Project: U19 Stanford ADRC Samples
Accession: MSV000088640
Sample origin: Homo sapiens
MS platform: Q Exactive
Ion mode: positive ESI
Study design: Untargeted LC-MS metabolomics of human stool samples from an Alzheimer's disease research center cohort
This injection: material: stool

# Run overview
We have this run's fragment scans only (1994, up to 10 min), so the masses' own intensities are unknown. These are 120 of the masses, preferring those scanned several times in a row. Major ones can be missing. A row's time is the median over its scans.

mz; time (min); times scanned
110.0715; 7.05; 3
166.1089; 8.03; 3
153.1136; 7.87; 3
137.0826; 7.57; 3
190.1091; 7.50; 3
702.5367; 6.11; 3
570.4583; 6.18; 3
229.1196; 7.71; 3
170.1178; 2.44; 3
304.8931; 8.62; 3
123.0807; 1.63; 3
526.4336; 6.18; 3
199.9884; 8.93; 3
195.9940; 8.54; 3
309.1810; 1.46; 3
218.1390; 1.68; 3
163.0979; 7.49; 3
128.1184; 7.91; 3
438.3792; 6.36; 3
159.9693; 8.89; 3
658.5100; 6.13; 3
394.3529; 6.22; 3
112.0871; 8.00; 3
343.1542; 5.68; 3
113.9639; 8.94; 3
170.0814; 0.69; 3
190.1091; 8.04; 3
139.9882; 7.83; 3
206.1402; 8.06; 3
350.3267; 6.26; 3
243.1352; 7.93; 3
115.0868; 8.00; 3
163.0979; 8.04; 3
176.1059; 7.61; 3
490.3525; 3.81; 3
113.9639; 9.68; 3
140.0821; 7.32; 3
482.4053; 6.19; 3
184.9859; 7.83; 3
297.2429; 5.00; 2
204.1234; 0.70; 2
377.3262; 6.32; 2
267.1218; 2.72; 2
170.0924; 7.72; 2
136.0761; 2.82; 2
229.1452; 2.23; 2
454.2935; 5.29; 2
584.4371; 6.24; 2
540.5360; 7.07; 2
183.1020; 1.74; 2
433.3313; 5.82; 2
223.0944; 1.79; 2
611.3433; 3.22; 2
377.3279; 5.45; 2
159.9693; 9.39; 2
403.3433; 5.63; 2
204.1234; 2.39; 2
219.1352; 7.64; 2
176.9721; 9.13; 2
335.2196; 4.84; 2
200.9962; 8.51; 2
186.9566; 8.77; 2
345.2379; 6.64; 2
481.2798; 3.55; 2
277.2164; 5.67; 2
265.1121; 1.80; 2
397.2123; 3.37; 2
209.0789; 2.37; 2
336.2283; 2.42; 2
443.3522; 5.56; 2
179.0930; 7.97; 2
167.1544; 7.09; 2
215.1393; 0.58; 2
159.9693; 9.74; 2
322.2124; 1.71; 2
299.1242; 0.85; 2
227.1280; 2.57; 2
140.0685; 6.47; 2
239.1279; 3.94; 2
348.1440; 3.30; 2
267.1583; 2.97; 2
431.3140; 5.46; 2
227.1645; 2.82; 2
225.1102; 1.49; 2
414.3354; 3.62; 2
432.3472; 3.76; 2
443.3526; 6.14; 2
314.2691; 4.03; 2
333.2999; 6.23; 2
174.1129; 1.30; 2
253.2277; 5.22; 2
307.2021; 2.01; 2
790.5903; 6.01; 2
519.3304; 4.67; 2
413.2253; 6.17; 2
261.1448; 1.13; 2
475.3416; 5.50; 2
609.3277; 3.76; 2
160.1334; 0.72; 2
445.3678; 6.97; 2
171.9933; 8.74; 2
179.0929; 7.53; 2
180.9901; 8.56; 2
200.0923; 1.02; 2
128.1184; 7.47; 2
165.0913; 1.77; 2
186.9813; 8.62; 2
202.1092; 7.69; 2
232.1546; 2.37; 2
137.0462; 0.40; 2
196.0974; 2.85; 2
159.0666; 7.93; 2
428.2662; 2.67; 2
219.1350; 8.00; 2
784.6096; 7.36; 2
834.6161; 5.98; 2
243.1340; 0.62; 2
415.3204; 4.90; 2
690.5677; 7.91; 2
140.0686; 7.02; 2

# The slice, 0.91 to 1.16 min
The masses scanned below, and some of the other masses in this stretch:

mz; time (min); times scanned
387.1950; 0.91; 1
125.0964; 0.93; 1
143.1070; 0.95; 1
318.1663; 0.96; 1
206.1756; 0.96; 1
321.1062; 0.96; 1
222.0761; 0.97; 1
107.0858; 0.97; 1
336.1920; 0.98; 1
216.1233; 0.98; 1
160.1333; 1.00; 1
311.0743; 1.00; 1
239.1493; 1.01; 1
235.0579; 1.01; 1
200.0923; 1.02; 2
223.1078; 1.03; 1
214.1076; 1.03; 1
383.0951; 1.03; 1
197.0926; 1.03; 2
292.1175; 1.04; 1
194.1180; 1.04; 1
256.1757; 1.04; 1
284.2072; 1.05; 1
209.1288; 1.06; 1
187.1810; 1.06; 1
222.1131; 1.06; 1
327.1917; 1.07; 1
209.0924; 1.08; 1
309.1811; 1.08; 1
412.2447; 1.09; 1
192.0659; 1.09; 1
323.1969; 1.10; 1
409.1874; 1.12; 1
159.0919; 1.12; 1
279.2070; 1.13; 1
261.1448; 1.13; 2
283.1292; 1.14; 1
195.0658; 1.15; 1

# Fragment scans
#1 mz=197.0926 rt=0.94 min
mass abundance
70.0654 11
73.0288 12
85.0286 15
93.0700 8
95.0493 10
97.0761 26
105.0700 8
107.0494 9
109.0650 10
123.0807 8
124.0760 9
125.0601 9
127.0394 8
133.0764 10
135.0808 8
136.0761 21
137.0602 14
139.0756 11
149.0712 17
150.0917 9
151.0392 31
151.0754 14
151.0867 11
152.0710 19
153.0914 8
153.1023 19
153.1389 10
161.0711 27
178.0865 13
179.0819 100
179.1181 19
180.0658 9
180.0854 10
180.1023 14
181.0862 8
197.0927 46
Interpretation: Composition C9H13N2O3+; not identified further. (p = 0.94).
Peak assignments:
- 197.0927 = C9H13N2O3+ (precursor)
- 180.0658 = C9H10NO3+ (NH3 lost)
- 179.0819 = C9H11N2O2+ (H2O lost)
- 161.0711 = C9H9N2O+ (2 H2O lost)
- 153.1023 = C8H13N2O+ (CO2 lost)
- 152.0710 = C8H10NO2+ (CH3NO lost)
- 151.0867 = C8H11N2O+ (CH2O2 lost)
- 151.0392 = C8H7O3+ (CH6N2 lost)
- 149.0712 = C8H9N2O+ (CH4O2 lost)
- 139.0756 = C8H11O2+ (CH2N2O lost)
- 137.0602 = C8H9O2+ (CH4N2O lost)
- 136.0761 = C8H10NO+ (CH3NO2 lost)
- 133.0764 = C8H9N2+ (CH2O2 + H2O lost)
- 127.0394 = C6H7O3+ (C3H6N2 lost)
- 125.0601 = C7H9O2+ (C2H4N2O lost)
- 124.0760 = C7H10NO+ (C2H3NO2 lost)
- 123.0807 = C8H11O+ (CH2N2O2 lost)
- 109.0650 = C7H9O+ (C2H4N2O2 lost)
- 107.0494 = C7H7O+ (C2H6N2O2 lost)
- 105.0700 = C8H9+ (CH4N2O3 lost)
- 97.0761 = C5H9N2+ (C4H4O3 lost)
- 95.0493 = C6H7O+ (C3H6N2O2 lost)
- 93.0700 = C7H9+ (C2H4N2O3 lost)
- 85.0286 = C4H5O2+ (C5H8N2O lost)
- 73.0288 = C3H5O2+ (C6H8N2O lost)
- 70.0654 = C4H8N+ (C5H5NO3 lost)

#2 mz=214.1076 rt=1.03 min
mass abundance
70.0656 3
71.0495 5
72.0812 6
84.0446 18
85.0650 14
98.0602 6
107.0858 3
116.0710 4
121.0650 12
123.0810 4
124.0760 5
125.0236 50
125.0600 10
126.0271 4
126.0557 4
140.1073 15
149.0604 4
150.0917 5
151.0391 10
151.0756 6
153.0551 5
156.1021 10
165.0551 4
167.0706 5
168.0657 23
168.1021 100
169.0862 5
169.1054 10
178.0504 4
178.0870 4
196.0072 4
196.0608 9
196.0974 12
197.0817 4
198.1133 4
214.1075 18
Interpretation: Likely formula C10H15NO4 ([M+H]+, ion C10H16NO4+). (p = 0.74).
Peak assignments:
- 214.1075 = C10H16NO4+ (precursor)
- 197.0817 = C10H13O4+ (NH3 lost)
- 196.0974 = C10H14NO3+ (H2O lost)
- 178.0870 = C10H12NO2+ (2 H2O lost)
- 169.0862 = C9H13O3+ (CH3NO lost)
- 168.1021 = C9H14NO2+ (CH2O2 lost)
- 168.0657 = C8H10NO3+ (C2H6O lost)
- 167.0706 = C9H11O3+ (CH5NO lost)
- 156.1021 = C8H14NO2+ (C2H2O2 lost)
- 153.0551 = C8H9O3+ (C2H7NO lost)
- 151.0756 = C9H11O2+ (CH5NO2 lost)
- 151.0391 = C8H7O3+
- 150.0917 = C9H12NO+ (CH2O2 + H2O lost)
- 140.1073 = C8H14NO+ (C2H2O3 lost)
- 125.0600 = C7H9O2+ (C3H7NO2 lost)
- 125.0236 = C6H5O3+ (C4H11NO lost)
- 124.0760 = C7H10NO+ (C3H6O3 lost)
- 121.0650 = C8H9O+ (C2H7NO3 lost)
- 116.0710 = C5H10NO2+ (C5H6O2 lost)
- 98.0602 = C5H8NO+ (C5H8O3 lost)
- 85.0650 = C5H9O+ (C5H7NO3 lost)
- 84.0446 = C4H6NO+ (C6H10O3 lost)
- 72.0812 = C4H10N+ (C6H6O4 lost)
- 71.0495 = C4H7O+ (C6H9NO3 lost)

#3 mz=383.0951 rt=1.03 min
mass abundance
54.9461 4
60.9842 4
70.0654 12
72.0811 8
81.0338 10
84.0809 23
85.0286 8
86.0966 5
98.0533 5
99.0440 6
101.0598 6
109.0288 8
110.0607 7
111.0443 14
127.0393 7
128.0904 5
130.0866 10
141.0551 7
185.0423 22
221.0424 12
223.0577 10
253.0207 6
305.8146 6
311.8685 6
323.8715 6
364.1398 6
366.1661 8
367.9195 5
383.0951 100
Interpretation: Precursor loses C6H10O5 to 221.0424. Small ions: 141.0551 C7H9O3+, 130.0866 C6H12NO2+, 127.0393 C6H7O3+, 111.0443 C6H7O2+, 110.0607 C6H8NO+, 109.0288 C6H5O2+, 101.0598 C5H9O2+, 99.0440 C5H7O2+, 86.0966 C5H12N+, 85.0286 C4H5O2+, 84.0809 C5H10N+, 81.0338 C5H5O+, 72.0811 C4H10N+, 70.0654 C4H8N+.

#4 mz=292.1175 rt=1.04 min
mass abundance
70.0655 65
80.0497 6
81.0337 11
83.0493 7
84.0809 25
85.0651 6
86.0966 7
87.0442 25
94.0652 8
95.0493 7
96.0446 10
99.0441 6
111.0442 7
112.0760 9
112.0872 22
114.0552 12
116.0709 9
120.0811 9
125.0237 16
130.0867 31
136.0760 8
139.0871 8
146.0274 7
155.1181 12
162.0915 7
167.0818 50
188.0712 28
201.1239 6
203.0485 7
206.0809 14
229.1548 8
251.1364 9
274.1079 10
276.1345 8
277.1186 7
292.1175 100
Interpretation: Precursor loses H2O to 274.1079. Small ions: 167.0818 C8H11N2O2+, 155.1181 C8H15N2O+, 139.0871 C7H11N2O+, 136.0760 C8H10NO+, 130.0867 C6H12NO2+, 125.0237 C6H5O3+, 120.0811 C8H10N+, 116.0709 C5H10NO2+, 114.0552 C5H8NO2+, 112.0872 C5H10N3+, 112.0760 C6H10NO+, 111.0442 C6H7O2+, 99.0441 C5H7O2+, 96.0446 C5H6NO+, 95.0493 C6H7O+, 94.0652 C6H8N+, 87.0442 C4H7O2+, 86.0966 C5H12N+, 85.0651 C5H9O+, 84.0809 C5H10N+, 83.0493 C5H7O+, 81.0337 C5H5O+, 80.0497 C5H6N+, 70.0655 C4H8N+.

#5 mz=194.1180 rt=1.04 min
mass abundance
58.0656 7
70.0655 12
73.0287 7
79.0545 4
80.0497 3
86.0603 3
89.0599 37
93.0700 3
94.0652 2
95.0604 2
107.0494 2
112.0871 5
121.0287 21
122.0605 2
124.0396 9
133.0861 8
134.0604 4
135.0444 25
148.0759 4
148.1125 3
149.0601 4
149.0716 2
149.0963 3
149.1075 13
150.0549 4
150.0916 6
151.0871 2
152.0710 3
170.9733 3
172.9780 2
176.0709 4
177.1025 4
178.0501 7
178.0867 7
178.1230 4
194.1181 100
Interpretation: Composition C11H16NO2+; not identified further. (p = 0.98).
Peak assignments:
- 194.1181 = C11H16NO2+ (precursor)
- 178.0867 = C10H12NO2+ (CH4 lost)
- 152.0710 = C8H10NO2+ (C3H6 lost)
- 150.0916 = C9H12NO+ (C2H4O lost)
- 150.0549 = C8H8NO2+ (C3H8 lost)
- 149.0963 = C10H13O+ (CH3NO lost)
- 149.0601 = C9H9O2+ (C2H7N lost)
- 148.1125 = C10H14N+ (CH2O2 lost)
- 148.0759 = C9H10NO+ (C2H6O lost)
- 135.0444 = C8H7O2+ (C3H9N lost)
- 134.0604 = C8H8NO+ (C3H8O lost)
- 124.0396 = C6H6NO2+ (C5H10 lost)
- 122.0605 = C7H8NO+ (C4H8O lost)
- 121.0287 = C7H5O2+ (C4H11N lost)
- 107.0494 = C7H7O+ (C4H9NO lost)
- 94.0652 = C6H8N+ (C5H8O2 lost)
- 93.0700 = C7H9+ (C4H7NO2 lost)
- 86.0603 = C4H8NO+ (C7H8O lost)
- 80.0497 = C5H6N+ (C6H10O2 lost)
- 79.0545 = C6H7+ (C5H9NO2 lost)
- 73.0287 = C3H5O2+ (C8H11N lost)
- 70.0655 = C4H8N+ (C7H8O2 lost)
- 58.0656 = C3H8N+ (C8H8O2 lost)

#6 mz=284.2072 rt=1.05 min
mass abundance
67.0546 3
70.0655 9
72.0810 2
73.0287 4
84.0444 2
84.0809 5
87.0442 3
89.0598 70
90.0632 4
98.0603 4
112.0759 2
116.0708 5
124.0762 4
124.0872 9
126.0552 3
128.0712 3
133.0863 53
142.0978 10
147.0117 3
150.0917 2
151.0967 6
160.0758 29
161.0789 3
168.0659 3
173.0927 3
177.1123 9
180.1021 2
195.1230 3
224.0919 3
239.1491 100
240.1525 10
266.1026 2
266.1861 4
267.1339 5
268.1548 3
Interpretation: Tentatively 3,6,9,12,15-Pentaoxaheptadecan-1-ol, CCOCCOCCOCCOCCOCCO (C12H26O6, [M+NH4]+). (p = 0.51).
Peak assignments:
- 239.1491 = C10H23O6+ (C2H7N lost)
- 151.0967 = C6H15O4+ (C6H15NO2 lost)
- 133.0863 = C6H13O3+
- 89.0598 = C4H9O2+
Chance of each structure for C12H26O6 [M+NH4]+:
- 3,6,9,12,15-Pentaoxaheptadecan-1-ol, CCOCCOCCOCCOCCOCCO 51%
- not listed 49%

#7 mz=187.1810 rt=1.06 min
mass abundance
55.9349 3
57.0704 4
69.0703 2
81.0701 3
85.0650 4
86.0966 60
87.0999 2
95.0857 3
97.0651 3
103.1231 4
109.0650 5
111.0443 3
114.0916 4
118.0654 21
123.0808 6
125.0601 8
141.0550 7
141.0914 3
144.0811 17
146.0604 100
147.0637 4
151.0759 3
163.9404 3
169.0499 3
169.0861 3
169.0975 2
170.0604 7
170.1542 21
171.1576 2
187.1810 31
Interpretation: Likely formula C10H22N2O ([M+H]+, ion C10H23N2O+). Much of the strong signal is not assigned to this ion.

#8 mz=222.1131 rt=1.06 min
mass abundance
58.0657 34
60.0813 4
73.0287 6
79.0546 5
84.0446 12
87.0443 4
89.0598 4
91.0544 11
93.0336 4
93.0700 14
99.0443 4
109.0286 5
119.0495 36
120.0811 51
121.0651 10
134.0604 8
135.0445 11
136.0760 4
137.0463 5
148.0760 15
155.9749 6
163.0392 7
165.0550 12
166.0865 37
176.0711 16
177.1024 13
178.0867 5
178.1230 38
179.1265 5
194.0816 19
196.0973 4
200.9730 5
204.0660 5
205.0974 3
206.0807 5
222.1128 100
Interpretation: Composition C12H16NO3+; not identified further. (p = 1.00).
Peak assignments:
- 222.1128 = C12H16NO3+ (precursor)
- 206.0807 = C11H12NO3+ (CH4 lost)
- 196.0973 = C10H14NO3+ (C2H2 lost)
- 194.0816 = C10H12NO3+ (C2H4 lost)
- 178.1230 = C11H16NO+ (CO2 lost)
- 178.0867 = C10H12NO2+ (C2H4O lost)
- 176.0711 = C10H10NO2+ (C2H6O lost)
- 166.0865 = C9H12NO2+ (C3H4O lost)
- 165.0550 = C9H9O3+ (C3H7N lost)
- 163.0392 = C9H7O3+ (C3H9N lost)
- 148.0760 = C9H10NO+ (C3H6O2 lost)
- 136.0760 = C8H10NO+ (C4H6O2 lost)
- 135.0445 = C8H7O2+ (C4H9NO lost)
- 134.0604 = C8H8NO+ (C4H8O2 lost)
- 121.0651 = C8H9O+ (C4H7NO2 lost)
- 120.0811 = C8H10N+ (C4H6O3 lost)
- 119.0495 = C8H7O+ (C4H9NO2 lost)
- 109.0286 = C6H5O2+ (C6H11NO lost)
- 99.0443 = C5H7O2+ (C7H9NO lost)
- 93.0700 = C7H9+ (C5H7NO3 lost)
- 93.0336 = C6H5O+ (C6H11NO2 lost)
- 91.0544 = C7H7+ (C5H9NO3 lost)
- 87.0443 = C4H7O2+ (C8H9NO lost)
- 84.0446 = C4H6NO+ (C8H10O2 lost)
- 79.0546 = C6H7+ (C6H9NO3 lost)
- 73.0287 = C3H5O2+ (C9H11NO lost)
- 60.0813 = C3H10N+ (C9H6O3 lost)
- 58.0657 = C3H8N+ (C9H8O3 lost)

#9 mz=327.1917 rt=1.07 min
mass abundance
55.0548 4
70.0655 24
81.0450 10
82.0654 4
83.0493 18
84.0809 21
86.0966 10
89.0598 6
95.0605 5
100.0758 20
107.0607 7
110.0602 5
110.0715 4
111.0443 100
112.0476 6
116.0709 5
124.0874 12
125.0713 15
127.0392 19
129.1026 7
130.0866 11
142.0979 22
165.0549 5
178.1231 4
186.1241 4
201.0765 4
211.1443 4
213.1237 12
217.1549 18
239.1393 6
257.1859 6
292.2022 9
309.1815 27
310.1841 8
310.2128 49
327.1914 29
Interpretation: Tentative composition C16H27N2O5+. (p = 0.61).
Peak assignments:
- 327.1914 = C16H27N2O5+ (precursor)
- 309.1815 = C16H25N2O4+ (H2O lost)
- 257.1859 = C13H25N2O3+ (C3H2O2 lost)
- 239.1393 = C12H19N2O3+ (C4H8O2 lost)
- 217.1549 = C10H21N2O3+ (C6H6O2 lost)
- 213.1237 = C10H17N2O3+ (C6H10O2 lost)
- 211.1443 = C11H19N2O2+ (C5H8O3 lost)
- 178.1231 = C11H16NO+ (C5H11NO4 lost)
- 165.0549 = C9H9O3+ (C7H18N2O2 lost)
- 130.0866 = C6H12NO2+ (C10H15NO3 lost)
- 129.1026 = C6H13N2O+ (C10H14O4 lost)
- 127.0392 = C6H7O3+
- 125.0713 = C6H9N2O+
- 116.0709 = C5H10NO2+
- 111.0443 = C6H7O2+
- 110.0602 = C6H8NO+
- 107.0607 = C6H7N2+
- 100.0758 = C5H10NO+
- 95.0605 = C5H7N2+
- 89.0598 = C4H9O2+
- 86.0966 = C5H12N+
- 84.0809 = C5H10N+
- 83.0493 = C5H7O+
- 82.0654 = C5H8N+
- 81.0450 = C4H5N2+
- 70.0655 = C4H8N+
- 55.0548 = C4H7+
Chance of each structure for C16H26N2O5 [M+H]+:
- CCN(CC)C1C2OCC(O2)C(NCc2ccc(CO)o2)C1O 15%
- COCC(=O)NC1C=CC(CC(=O)N2CCCCC2)OC1CO 10%
- not listed 75%

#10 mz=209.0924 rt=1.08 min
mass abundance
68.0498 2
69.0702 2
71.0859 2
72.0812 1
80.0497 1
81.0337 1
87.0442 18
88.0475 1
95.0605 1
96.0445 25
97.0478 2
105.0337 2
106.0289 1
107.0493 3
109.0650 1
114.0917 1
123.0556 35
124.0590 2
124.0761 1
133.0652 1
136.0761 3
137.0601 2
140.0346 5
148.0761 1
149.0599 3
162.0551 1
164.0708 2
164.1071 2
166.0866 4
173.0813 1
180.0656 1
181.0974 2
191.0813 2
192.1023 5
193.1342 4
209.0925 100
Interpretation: Composition C10H13N2O3+; not identified further. (p = 0.99).
Peak assignments:
- 209.0925 = C10H13N2O3+ (precursor)
- 191.0813 = C10H11N2O2+ (H2O lost)
- 181.0974 = C9H13N2O2+ (CO lost)
- 180.0656 = C9H10NO3+ (CH3N lost)
- 166.0866 = C9H12NO2+ (HNCO lost)
- 164.0708 = C9H10NO2+ (CH3NO lost)
- 162.0551 = C9H8NO2+ (CH5NO lost)
- 149.0599 = C9H9O2+ (CH4N2O lost)
- 140.0346 = C6H6NO3+ (C4H7N lost)
- 137.0601 = C8H9O2+ (C2H4N2O lost)
- 136.0761 = C8H10NO+ (C2H3NO2 lost)
- 123.0556 = C6H7N2O+ (C4H6O2 lost)
- 107.0493 = C7H7O+ (C3H6N2O2 lost)
- 105.0337 = C7H5O+ (C3H8N2O2 lost)
- 96.0445 = C5H6NO+ (C5H7NO2 lost)
- 87.0442 = C4H7O2+ (C6H6N2O lost)
- 69.0702 = C5H9+ (C5H4N2O3 lost)
- 68.0498 = C4H6N+ (C6H7NO3 lost)

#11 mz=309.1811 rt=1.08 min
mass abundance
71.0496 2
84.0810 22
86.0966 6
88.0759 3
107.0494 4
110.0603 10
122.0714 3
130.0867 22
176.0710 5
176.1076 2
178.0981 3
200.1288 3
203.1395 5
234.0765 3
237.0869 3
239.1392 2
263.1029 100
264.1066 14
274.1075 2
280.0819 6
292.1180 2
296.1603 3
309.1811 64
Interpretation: Tentative composition C16H25N2O4+. Another ion of the same compound would help confirm this.

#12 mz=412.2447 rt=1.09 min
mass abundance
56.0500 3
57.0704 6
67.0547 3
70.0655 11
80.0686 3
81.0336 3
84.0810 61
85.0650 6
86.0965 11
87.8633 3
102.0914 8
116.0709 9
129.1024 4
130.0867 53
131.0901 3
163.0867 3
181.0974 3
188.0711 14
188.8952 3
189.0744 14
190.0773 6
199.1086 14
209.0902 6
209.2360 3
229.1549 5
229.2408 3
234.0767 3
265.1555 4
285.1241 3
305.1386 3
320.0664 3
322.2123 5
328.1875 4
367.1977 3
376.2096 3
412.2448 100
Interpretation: Ranked ion formulas (unconfirmed): C20H34N3O6+ 0.57. Top candidate: [M+H]+ of C20H33N3O6. Under C20H34N3O6+: peaks explained: 328.1875 C15H26N3O5+, 322.2123 C17H28N3O3+, 305.1386 C17H21O5+, 265.1555 C14H21N2O3+, 229.1549 C11H21N2O3+, 199.1086 C9H15N2O3+, 188.0711 C11H10NO2+, 181.0974 C9H13N2O2+, 163.0867 C9H11N2O+, 130.0867 C6H12NO2+, 129.1024 C6H13N2O+, 116.0709 C5H10NO2+, 102.0914 C5H12NO+, 86.0965 C5H12N+, 85.0650 C5H9O+, 84.0810 C5H10N+, 81.0336 C5H5O+, 70.0655 C4H8N+, 67.0547 C5H7+, 57.0704 C4H9+, 56.0500 C3H6N+.

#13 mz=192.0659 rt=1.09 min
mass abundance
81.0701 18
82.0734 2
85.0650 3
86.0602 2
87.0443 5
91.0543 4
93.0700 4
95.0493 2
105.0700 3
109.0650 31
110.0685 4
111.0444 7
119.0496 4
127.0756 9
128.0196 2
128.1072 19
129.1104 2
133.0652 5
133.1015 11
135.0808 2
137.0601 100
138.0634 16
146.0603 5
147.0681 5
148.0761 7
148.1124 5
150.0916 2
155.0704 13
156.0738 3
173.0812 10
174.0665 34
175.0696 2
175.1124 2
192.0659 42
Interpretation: Tentative composition C10H10NO3+. May be an in-source fragment. (p = 0.87).
Peak assignments:
- 192.0659 = C10H10NO3+ (precursor)
- 148.0761 = C9H10NO+ (CO2 lost)
- 146.0603 = C9H8NO+ (CH2O2 lost)
- 137.0601 = C8H9O2+ (C2HNO lost)
- 133.0652 = C9H9O+ (CHNO2 lost)
- 111.0444 = C6H7O2+ (C4H3NO lost)
- 109.0650 = C7H9O+ (C3HNO2 lost)
- 87.0443 = C4H7O2+ (C6H3NO lost)

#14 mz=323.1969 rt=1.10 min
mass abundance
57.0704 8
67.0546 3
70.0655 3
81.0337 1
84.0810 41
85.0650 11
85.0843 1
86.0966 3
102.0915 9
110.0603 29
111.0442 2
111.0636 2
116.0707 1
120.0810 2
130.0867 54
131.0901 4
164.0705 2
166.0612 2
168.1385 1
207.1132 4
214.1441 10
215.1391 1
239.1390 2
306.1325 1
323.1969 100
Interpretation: Tentative composition C17H27N2O4+. (p = 0.73).
Peak assignments:
- 323.1969 = C17H27N2O4+ (precursor)
- 214.1441 = C11H20NO3+ (C6H7NO lost)
- 207.1132 = C11H15N2O2+ (C6H12O2 lost)
- 130.0867 = C6H12NO2+ (C11H15NO2 lost)
- 120.0810 = C8H10N+
- 110.0603 = C6H8NO+
- 102.0915 = C5H12NO+
- 86.0966 = C5H12N+
- 85.0650 = C5H9O+
- 84.0810 = C5H10N+
- 70.0655 = C4H8N+
- 67.0546 = C5H7+
- 57.0704 = C4H9+

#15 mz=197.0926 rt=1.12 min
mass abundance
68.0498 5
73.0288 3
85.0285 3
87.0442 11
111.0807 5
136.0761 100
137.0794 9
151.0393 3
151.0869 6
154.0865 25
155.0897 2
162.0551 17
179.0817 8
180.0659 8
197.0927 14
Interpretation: Likely formula C9H12N2O3 ([M+H]+, ion C9H13N2O3+). (p = 0.91).
Peak assignments:
- 197.0927 = C9H13N2O3+ (precursor)
- 180.0659 = C9H10NO3+ (NH3 lost)
- 179.0817 = C9H11N2O2+ (H2O lost)
- 162.0551 = C9H8NO2+ (H2O + NH3 lost)
- 154.0865 = C8H12NO2+ (HNCO lost)
- 151.0869 = C8H11N2O+ (CH2O2 lost)
- 136.0761 = C8H10NO+ (CH3NO2 lost)
- 111.0807 = C7H11O+ (C2H2N2O2 lost)
- 87.0442 = C4H7O2+ (C5H6N2O lost)
- 68.0498 = C4H6N+ (C5H7NO3 lost)
Chance of each structure for C9H12N2O3 [M+H]+:
- NC(=O)c1ccn(CCCC(=O)O)c1 (in silico) 10%
- NC(=O)c1cccn1CCCC(=O)O (in silico) 4%
- not listed 86%

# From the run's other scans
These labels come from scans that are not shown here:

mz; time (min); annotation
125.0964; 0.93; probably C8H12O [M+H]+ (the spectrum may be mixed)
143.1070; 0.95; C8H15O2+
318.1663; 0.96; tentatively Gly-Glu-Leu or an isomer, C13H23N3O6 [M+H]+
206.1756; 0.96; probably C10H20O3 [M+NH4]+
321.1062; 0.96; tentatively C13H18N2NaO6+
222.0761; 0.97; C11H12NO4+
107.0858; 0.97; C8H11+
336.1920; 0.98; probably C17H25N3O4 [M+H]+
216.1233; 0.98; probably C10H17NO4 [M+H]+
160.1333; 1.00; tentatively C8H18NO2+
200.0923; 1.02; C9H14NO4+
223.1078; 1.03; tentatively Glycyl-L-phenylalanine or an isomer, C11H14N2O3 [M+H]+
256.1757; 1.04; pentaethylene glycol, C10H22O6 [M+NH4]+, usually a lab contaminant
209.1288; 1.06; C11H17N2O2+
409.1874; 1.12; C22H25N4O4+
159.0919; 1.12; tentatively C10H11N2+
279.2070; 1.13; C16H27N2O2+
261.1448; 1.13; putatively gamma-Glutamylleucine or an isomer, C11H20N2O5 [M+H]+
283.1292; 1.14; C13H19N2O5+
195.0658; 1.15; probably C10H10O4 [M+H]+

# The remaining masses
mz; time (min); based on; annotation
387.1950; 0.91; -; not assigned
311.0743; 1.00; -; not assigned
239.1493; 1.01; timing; probably [M+H]+ of the molecule that gives 256.1757 (pentaethylene glycol), usually a lab contaminant
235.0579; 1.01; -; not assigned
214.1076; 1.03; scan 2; probably C10H15NO4 [M+H]+
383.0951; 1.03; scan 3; not assigned
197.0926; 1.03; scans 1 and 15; probably C9H12N2O3 [M+H]+
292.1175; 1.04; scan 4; not assigned
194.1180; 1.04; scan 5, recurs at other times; C11H16NO2+ (perhaps background, or a peak's tail)
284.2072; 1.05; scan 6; tentatively 3,6,9,12,15-Pentaoxaheptadecan-1-ol, C12H26O6 [M+NH4]+, usually a lab contaminant
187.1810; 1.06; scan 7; probably C10H22N2O [M+H]+ (the spectrum may be mixed)
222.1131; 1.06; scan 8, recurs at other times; C12H16NO3+ (perhaps background, or a peak's tail)
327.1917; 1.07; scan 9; tentatively C16H27N2O5+
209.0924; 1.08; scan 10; C10H13N2O3+
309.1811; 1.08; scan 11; tentatively C16H25N2O4+
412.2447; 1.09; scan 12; not assigned
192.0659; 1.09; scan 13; tentatively C10H10NO3+
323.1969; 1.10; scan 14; tentatively C17H27N2O4+

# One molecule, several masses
- At 1.04 min, 2 masses probably come from one molecule, pentaethylene glycol (C10H22O6), usually a lab contaminant: 256.1757 [M+NH4]+ and 239.1493 [M+H]+.